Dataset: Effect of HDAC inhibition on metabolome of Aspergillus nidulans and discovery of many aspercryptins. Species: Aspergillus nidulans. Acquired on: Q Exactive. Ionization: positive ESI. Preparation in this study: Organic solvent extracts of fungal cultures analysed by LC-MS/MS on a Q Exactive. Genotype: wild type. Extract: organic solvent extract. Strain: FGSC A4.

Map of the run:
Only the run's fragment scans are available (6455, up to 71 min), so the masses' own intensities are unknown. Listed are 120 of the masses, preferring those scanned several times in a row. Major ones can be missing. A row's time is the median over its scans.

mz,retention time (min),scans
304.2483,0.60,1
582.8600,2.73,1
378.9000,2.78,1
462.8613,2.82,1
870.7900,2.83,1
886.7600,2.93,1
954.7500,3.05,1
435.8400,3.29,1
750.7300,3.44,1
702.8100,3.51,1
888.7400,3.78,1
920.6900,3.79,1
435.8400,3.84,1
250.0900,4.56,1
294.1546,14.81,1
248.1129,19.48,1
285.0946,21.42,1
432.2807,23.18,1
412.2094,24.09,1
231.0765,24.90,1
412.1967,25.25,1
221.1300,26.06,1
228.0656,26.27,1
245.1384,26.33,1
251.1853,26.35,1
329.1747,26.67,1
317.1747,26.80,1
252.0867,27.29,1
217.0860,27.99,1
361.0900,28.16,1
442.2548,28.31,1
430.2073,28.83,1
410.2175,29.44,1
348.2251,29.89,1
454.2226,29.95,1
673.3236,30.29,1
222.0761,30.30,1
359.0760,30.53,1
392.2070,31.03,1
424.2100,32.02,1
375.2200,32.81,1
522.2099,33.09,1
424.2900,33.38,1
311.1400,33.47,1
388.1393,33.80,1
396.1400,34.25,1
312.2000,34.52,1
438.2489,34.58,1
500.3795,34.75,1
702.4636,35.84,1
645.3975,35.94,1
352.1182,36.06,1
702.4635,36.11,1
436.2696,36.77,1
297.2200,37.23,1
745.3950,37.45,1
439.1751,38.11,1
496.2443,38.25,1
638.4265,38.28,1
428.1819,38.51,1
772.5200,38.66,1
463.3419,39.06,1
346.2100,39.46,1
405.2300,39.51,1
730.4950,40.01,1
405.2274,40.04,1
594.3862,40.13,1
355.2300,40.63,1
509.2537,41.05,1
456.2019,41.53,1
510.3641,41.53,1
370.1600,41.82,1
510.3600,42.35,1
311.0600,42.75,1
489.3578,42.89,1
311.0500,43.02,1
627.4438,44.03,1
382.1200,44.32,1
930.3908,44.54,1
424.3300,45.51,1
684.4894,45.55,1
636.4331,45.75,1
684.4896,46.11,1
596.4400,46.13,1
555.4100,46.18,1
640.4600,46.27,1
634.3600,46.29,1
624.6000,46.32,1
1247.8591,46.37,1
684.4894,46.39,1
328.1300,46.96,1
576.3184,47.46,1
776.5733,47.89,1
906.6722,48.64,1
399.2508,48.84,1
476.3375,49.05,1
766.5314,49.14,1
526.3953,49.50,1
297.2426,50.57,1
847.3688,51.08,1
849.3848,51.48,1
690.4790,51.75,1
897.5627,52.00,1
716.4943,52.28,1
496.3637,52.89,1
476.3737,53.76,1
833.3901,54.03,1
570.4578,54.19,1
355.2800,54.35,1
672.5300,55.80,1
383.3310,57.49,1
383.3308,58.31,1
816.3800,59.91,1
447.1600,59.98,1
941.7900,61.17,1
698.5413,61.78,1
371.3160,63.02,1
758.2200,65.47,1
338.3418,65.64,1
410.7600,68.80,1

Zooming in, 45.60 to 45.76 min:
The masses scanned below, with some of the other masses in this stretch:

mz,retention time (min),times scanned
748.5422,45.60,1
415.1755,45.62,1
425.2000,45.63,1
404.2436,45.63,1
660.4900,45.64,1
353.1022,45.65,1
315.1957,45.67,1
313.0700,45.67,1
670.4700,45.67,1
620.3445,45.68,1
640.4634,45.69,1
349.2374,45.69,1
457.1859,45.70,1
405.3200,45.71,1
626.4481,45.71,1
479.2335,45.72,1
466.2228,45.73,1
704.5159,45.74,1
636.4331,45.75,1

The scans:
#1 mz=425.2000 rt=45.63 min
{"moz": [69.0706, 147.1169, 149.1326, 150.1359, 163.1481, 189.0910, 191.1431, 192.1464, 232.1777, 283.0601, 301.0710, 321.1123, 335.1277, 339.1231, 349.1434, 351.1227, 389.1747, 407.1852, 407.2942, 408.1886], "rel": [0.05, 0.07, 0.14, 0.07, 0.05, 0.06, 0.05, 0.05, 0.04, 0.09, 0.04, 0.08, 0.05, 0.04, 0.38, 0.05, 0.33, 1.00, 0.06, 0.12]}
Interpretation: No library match. No confident formula. Fragments with one fitting formula: 163.1481 C12H19+, 149.1326 C11H17+, 147.1169 C11H15+, 69.0706 C5H9+.

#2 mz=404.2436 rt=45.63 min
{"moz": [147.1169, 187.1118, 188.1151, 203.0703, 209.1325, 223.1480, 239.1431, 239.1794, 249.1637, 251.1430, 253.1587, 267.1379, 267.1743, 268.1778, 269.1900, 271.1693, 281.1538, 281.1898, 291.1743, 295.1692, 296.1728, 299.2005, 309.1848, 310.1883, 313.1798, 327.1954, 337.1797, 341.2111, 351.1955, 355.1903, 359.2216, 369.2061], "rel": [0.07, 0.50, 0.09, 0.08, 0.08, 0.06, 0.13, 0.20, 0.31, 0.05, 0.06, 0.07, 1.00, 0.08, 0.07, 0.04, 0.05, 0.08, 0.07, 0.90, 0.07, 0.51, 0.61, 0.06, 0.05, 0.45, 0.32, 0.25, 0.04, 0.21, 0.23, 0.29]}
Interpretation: Ion C23H34NO5+, likely [M+NH4]+ of C23H30O5; structure open. Estimated probability 0.81. Class: Prenol lipids.
Peak formulas, by exact mass:
- 369.2061: C23H29O4+ (H2O + NH3 lost)
- 359.2216: C22H31O4+ (CH3NO lost)
- 355.1903: C22H27O4+
- 351.1955: C23H27O3+ (2 H2O + NH3 lost)
- 341.2111: C22H29O3+ (CH5NO2 lost)
- 337.1797: C22H25O3+
- 327.1954: C21H27O3+ (C2H7NO2 lost)
- 313.1798: C20H25O3+ (C3H9NO2 lost)
- 309.1848: C21H25O2+
- 299.2005: C20H27O2+
- 295.1692: C20H23O2+
- 291.1743: C21H23O+
- 281.1898: C20H25O+
- 271.1693: C18H23O2+
- 269.1900: C19H25O+
- 267.1743: C19H23O+
- 253.1587: C18H21O+
- 239.1794: C18H23+
- 239.1431: C17H19O+
- 223.1480: C17H19+
- 209.1325: C16H17+
- 203.0703: C12H11O3+
- 187.1118: C13H15O+
- 147.1169: C11H15+
Chance of each structure for C23H30O5 [M+NH4]+:
- C=C1CC23CC1(C)CCC2C12CCC(C(C)=O)C(C)(C(=O)O1)C2C3C(=O)OC: 0.10
- C=C1CC23CC1CCC2C12CCC(OC(C)=O)C(C)(C(=O)C1)C2C3C(=O)OC: 0.03
- none of these: 0.87

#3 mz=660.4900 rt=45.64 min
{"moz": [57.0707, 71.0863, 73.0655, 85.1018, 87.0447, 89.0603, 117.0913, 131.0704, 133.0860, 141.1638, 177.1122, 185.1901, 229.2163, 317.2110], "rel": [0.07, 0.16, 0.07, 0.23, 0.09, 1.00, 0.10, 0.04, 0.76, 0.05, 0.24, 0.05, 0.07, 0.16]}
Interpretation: [M+NH4]+ of C32H66O12; a weak lead is CCCCCCCCCCOCCOCCOCCOCCOCCOCCOCCOCCOCCOCCOCCO or something close to it. Estimated probability 0.60. Class: Organooxygen compounds.
Peak formulas, by exact mass:
- 317.2110: C20H29O3+
- 229.2163: C14H29O2+
- 185.1901: C12H25O+
- 177.1122: C8H17O4+
- 141.1638: C10H21+
- 133.0860: C6H13O3+
- 131.0704: C6H11O3+
- 117.0913: C6H13O2+
- 89.0603: C4H9O2+
- 87.0447: C4H7O2+
- 85.1018: C6H13+
- 73.0655: C4H9O+
- 71.0863: C5H11+
- 57.0707: C4H9+

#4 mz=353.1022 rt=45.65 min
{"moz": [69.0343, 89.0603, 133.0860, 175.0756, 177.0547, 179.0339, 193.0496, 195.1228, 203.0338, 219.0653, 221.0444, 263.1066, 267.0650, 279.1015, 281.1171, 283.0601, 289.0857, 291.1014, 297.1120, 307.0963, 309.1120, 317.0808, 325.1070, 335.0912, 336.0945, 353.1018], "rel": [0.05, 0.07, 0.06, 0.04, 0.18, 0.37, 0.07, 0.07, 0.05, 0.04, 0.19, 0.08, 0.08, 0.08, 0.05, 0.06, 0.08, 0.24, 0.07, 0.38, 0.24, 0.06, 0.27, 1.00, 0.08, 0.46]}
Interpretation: Composition C20H17O6+; not identified further. This ion alone may not settle the call. Estimated probability 0.97.
Peak formulas, by exact mass:
- 353.1018: C20H17O6+ precursor
- 335.0912: C20H15O5+ (H2O lost)
- 325.1070: C19H17O5+ (CO lost)
- 317.0808: C20H13O4+ (2 H2O lost)
- 309.1120: C19H17O4+ (CO2 lost)
- 307.0963: C19H15O4+ (CH2O2 lost)
- 297.1120: C18H17O4+ (C2O2 lost)
- 291.1014: C19H15O3+ (CH2O3 lost)
- 289.0857: C19H13O3+ (CH2O2 + H2O lost)
- 283.0601: C16H11O5+ (C4H6O lost)
- 281.1171: C18H17O3+ (C2O3 lost)
- 279.1015: C18H15O3+ (C2H2O3 lost)
- 267.0650: C16H11O4+ (C4H6O2 lost)
- 263.1066: C18H15O2+ (C2H2O4 lost)
- 221.0444: C11H9O5+
- 219.0653: C12H11O4+
- 203.0338: C11H7O4+
- 193.0496: C10H9O4+
- 179.0339: C9H7O4+
- 177.0547: C10H9O3+
- 175.0756: C11H11O2+
- 89.0603: C4H9O2+
- 69.0343: C4H5O+

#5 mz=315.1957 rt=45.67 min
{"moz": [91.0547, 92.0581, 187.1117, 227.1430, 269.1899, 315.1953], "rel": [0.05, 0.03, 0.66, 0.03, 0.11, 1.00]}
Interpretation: C20H26O3, seen as [M+H]+. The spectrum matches 1,4a-dimethyl-9-oxo-7-propan-2-yl-3,4,10,10a-tetrahydro-2H-phenanthrene-1-carboxylic acid, O=C(O)C1(C)CCCC2(C)c3ccc(C(C)C)cc3C(=O)CC12 (MSI level 2). A positional isomer or stereoisomer could give the same spectrum. Compound class: Lipids and lipid-like molecules / Prenol lipids.
Peak formulas, by exact mass:
- 315.1953: C20H27O3+ precursor
- 269.1899: C19H25O+ (CH2O2 lost)
- 227.1430: C16H19O+ (C4H8O2 lost)
- 187.1117: C13H15O+

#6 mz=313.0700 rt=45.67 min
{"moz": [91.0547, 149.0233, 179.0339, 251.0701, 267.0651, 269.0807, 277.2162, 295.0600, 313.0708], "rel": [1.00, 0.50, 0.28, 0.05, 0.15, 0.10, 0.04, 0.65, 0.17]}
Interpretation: Composition C17H13O6+; not identified further. Estimated probability 1.00.
Peak formulas, by exact mass:
- 313.0708: C17H13O6+ precursor
- 295.0600: C17H11O5+ (H2O lost)
- 269.0807: C16H13O4+ (CO2 lost)
- 267.0651: C16H11O4+ (CH2O2 lost)
- 251.0701: C16H11O3+ (CH2O3 lost)
- 179.0339: C9H7O4+
- 149.0233: C8H5O3+
- 91.0547: C7H7+

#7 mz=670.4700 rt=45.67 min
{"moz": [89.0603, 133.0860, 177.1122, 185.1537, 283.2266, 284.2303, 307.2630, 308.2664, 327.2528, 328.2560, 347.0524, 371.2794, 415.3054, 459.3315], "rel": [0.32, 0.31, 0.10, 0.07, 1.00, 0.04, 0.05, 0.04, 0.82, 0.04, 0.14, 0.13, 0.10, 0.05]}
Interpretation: Best ion formula, uncertain: C33H68NO12+. Estimated probability 0.51.
Peak formulas, by exact mass:
- 327.2528: C19H35O4+
- 307.2630: C20H35O2+
- 283.2266: C17H31O3+
- 185.1537: C11H21O2+
- 177.1122: C8H17O4+
- 133.0860: C6H13O3+
- 89.0603: C4H9O2+

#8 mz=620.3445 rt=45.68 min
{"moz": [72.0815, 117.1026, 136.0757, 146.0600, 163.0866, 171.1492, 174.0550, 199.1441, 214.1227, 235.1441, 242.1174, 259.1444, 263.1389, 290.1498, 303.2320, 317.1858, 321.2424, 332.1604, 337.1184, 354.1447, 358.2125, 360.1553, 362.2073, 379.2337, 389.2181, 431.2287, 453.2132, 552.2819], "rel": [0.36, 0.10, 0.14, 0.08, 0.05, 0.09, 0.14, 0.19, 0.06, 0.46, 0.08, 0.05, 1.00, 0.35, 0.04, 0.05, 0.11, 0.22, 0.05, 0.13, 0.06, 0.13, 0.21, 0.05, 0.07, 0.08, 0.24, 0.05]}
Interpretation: Ion C34H46N5O6+, likely [M+H]+ of C34H45N5O6; structure open. Estimated probability 0.82. Class: Carboxylic acids and derivatives.
Peak formulas, by exact mass:
- 552.2819: C29H38N5O6+ (C5H8 lost)
- 453.2132: C24H29N4O5+
- 431.2287: C22H31N4O5+
- 389.2181: C20H29N4O4+
- 379.2337: C19H31N4O4+
- 362.2073: C19H28N3O4+
- 360.1553: C18H22N3O5+
- 358.2125: C20H28N3O3+
- 354.1447: C19H20N3O4+
- 337.1184: C19H17N2O4+
- 332.1604: C17H22N3O4+
- 321.2424: C20H33O3+
- 317.1858: C18H25N2O3+
- 303.2320: C20H31O2+
- 290.1498: C15H20N3O3+
- 263.1389: C14H19N2O3+
- 259.1444: C15H19N2O2+
- 242.1174: C15H16NO2+
- 235.1441: C13H19N2O2+
- 214.1227: C14H16NO+
- 199.1441: C10H19N2O2+
- 174.0550: C10H8NO2+
- 171.1492: C9H19N2O+
- 163.0866: C9H11N2O+
- 146.0600: C9H8NO+
- 136.0757: C8H10NO+
- 117.1026: C5H13N2O+
- 72.0815: C4H10N+
Chance of each structure for C34H45N5O6 [M+H]+:
- C=CC(C)(C)Nc1ccccc1C(=O)CC1NC(=O)C(C(C)C)NC(=O)C(C(C)C)NC(=O)C(Cc2ccc(O)cc2)NC1=O (in silico): 0.12
- none of these: 0.88

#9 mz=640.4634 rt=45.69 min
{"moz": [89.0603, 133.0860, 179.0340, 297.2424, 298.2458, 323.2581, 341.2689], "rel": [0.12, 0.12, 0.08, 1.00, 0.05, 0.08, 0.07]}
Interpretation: Ion C32H66NO11+, likely [M+NH4]+ of C32H62O11; structure open. Estimated probability 0.89.
Peak formulas, by exact mass:
- 341.2689: C20H37O4+
- 323.2581: C20H35O3+
- 297.2424: C18H33O3+
- 179.0340: C9H7O4+
- 133.0860: C6H13O3+
- 89.0603: C4H9O2+

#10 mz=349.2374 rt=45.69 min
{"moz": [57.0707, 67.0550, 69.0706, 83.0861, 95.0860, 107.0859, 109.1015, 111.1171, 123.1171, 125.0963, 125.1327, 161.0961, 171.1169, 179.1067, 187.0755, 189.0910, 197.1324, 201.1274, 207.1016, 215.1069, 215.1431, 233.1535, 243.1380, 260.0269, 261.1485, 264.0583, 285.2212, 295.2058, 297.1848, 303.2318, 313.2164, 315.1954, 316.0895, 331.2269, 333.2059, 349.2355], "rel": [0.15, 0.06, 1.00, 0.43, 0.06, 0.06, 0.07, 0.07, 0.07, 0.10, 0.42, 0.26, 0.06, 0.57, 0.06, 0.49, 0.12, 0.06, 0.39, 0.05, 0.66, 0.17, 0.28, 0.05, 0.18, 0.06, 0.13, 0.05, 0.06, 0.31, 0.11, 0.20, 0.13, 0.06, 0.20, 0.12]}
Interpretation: Ion C21H33O4+, likely [M+H]+ of C21H32O4; structure open. Estimated probability 0.85.
Peak formulas, by exact mass:
- 349.2355: C21H33O4+ precursor
- 333.2059: C20H29O4+ (CH4 lost)
- 331.2269: C21H31O3+ (H2O lost)
- 315.1954: C20H27O3+
- 313.2164: C21H29O2+ (2 H2O lost)
- 303.2318: C20H31O2+ (CH2O2 lost)
- 297.1848: C20H25O2+
- 295.2058: C21H27O+ (3 H2O lost)
- 285.2212: C20H29O+ (CH2O2 + H2O lost)
- 261.1485: C16H21O3+ (C5H12O lost)
- 233.1535: C15H21O2+
- 215.1431: C15H19O+
- 207.1016: C12H15O3+
- 201.1274: C14H17O+
- 189.0910: C12H13O2+
- 187.0755: C12H11O2+
- 179.1067: C11H15O2+
- 171.1169: C13H15+
- 161.0961: C11H13O+
- 125.1327: C9H17+
- 125.0963: C8H13O+
- 123.1171: C9H15+
- 111.1171: C8H15+
- 109.1015: C8H13+
- 107.0859: C8H11+
- 95.0860: C7H11+
- 83.0861: C6H11+
- 69.0706: C5H9+
- 67.0550: C5H7+
- 57.0707: C4H9+

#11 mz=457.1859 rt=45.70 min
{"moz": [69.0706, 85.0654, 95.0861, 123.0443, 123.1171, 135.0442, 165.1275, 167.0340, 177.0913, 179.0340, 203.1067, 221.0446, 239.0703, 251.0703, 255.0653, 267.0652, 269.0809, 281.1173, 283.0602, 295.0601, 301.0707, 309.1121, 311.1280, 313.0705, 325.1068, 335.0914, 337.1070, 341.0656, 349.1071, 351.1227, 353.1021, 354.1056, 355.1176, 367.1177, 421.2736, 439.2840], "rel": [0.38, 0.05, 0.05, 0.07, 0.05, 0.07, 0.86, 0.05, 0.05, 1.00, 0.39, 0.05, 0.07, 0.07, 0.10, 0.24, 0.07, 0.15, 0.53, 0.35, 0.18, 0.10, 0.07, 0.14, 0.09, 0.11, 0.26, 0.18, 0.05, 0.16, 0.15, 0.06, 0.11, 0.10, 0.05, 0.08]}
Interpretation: Composition C25H29O8+; not identified further. Estimated probability 0.99.
Peak formulas, by exact mass:
- 367.1177: C21H19O6+ (C4H10O2 lost)
- 355.1176: C20H19O6+
- 353.1021: C20H17O6+
- 351.1227: C21H19O5+
- 341.0656: C18H13O7+
- 337.1070: C20H17O5+
- 325.1068: C19H17O5+
- 313.0705: C17H13O6+
- 311.1280: C19H19O4+
- 309.1121: C19H17O4+
- 301.0707: C16H13O6+
- 295.0601: C17H11O5+
- 283.0602: C16H11O5+
- 281.1173: C18H17O3+
- 269.0809: C16H13O4+
- 267.0652: C16H11O4+
- 255.0653: C15H11O4+
- 251.0703: C16H11O3+
- 239.0703: C15H11O3+
- 221.0446: C11H9O5+
- 203.1067: C13H15O2+
- 179.0340: C9H7O4+
- 177.0913: C11H13O2+
- 167.0340: C8H7O4+
- 165.1275: C11H17O+
- 135.0442: C8H7O2+
- 123.1171: C9H15+
- 123.0443: C7H7O2+
- 95.0861: C7H11+
- 85.0654: C5H9O+
- 69.0706: C5H9+

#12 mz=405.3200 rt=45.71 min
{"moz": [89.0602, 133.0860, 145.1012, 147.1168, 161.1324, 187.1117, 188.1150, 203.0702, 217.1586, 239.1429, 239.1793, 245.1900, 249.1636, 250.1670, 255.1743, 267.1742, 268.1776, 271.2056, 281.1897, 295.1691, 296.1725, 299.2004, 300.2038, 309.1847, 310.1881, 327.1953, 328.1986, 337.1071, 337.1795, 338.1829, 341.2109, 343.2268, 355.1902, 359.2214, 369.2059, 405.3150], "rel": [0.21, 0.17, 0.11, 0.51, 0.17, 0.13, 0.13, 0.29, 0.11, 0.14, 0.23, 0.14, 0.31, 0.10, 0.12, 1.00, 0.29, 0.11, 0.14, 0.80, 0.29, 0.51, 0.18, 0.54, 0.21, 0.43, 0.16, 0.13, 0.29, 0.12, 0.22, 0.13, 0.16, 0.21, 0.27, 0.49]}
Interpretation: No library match. No confident formula. Fragments with one fitting formula: 161.1324 C12H17+, 147.1168 C11H15+, 145.1012 C11H13+, 89.0602 C4H9O2+.

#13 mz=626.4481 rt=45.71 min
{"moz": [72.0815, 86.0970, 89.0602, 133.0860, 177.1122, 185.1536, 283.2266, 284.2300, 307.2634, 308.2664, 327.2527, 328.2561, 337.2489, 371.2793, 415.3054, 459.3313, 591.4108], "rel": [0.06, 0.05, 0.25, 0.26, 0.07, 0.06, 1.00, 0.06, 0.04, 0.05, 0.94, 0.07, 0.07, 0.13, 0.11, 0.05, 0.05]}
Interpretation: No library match. No confident formula. Fragments with one fitting formula: 89.0602 C4H9O2+, 72.0815 C4H10N+.

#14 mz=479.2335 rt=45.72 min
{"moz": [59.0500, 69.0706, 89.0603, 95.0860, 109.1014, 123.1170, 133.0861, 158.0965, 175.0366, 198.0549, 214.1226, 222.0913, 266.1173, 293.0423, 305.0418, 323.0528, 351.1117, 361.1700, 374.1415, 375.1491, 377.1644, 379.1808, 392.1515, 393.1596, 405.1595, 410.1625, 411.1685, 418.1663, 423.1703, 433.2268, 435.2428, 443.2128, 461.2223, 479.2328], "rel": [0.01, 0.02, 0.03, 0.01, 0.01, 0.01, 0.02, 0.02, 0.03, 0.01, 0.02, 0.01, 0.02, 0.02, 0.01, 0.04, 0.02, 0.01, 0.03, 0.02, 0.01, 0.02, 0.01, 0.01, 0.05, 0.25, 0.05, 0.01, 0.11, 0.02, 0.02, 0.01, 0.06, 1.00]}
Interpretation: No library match. No confident formula. Mass differences fit H2O to 461.2223, C4H8 to 423.1703. Fragments with one fitting formula: 158.0965 C11H12N+, 89.0603 C4H9O2+, 69.0706 C5H9+.

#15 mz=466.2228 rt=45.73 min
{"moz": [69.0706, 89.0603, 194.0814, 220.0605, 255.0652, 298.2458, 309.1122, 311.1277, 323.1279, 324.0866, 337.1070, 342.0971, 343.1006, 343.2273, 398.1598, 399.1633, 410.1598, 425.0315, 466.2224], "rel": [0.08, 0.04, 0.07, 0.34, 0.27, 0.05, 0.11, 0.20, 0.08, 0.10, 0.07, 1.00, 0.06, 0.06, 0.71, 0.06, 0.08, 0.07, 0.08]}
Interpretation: Ion C27H32NO6+, likely [M+H]+ of C27H31NO6; structure open. Estimated probability 0.94.
Peak formulas, by exact mass:
- 466.2224: C27H32NO6+ precursor
- 410.1598: C23H24NO6+ (C4H8 lost)
- 398.1598: C22H24NO6+ (C5H8 lost)
- 342.0971: C18H16NO6+
- 337.1070: C20H17O5+
- 324.0866: C18H14NO5+
- 323.1279: C20H19O4+
- 311.1277: C19H19O4+
- 309.1122: C19H17O4+
- 255.0652: C15H11O4+
- 220.0605: C11H10NO4+
- 194.0814: C10H12NO3+
- 69.0706: C5H9+

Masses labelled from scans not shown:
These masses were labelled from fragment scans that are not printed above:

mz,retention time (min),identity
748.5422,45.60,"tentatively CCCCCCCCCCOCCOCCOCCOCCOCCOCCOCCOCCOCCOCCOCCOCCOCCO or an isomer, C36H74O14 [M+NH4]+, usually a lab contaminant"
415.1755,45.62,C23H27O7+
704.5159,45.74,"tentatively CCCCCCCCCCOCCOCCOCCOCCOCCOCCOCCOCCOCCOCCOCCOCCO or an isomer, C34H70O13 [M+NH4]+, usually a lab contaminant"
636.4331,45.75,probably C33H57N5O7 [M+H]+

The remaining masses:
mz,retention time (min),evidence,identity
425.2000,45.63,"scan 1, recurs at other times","unknown (perhaps background, or a peak's tail)"
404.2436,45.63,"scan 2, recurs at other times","probably C23H30O5 [M+NH4]+ (perhaps background, or a peak's tail)"
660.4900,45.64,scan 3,"tentatively CCCCCCCCCCOCCOCCOCCOCCOCCOCCOCCOCCOCCOCCOCCO or an isomer, C32H66O12 [M+NH4]+, usually a lab contaminant"
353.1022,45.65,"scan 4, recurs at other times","probably C20H17O6+ (perhaps background, or a peak's tail)"
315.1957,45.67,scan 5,"putatively 1,4a-dimethyl-9-oxo-7-propan-2-yl-3,4,10,10a-tetrahydro-2H-phenanthrene-1-carboxylic acid, C20H26O3 [M+H]+"
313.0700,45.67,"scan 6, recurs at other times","C17H13O6+ (perhaps background, or a peak's tail)"
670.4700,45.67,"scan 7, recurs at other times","tentatively C33H68NO12+ (perhaps background, or a peak's tail)"
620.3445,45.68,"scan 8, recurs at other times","probably C34H45N5O6 [M+H]+ (perhaps background, or a peak's tail)"
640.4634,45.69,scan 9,probably C32H62O11 [M+NH4]+
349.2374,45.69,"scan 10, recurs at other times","probably C21H32O4 [M+H]+ (perhaps background, or a peak's tail)"
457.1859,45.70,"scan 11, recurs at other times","C25H29O8+ (perhaps background, or a peak's tail)"
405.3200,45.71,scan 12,unknown
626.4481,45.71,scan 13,unknown
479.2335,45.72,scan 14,unknown
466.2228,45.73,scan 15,probably C27H31NO6 [M+H]+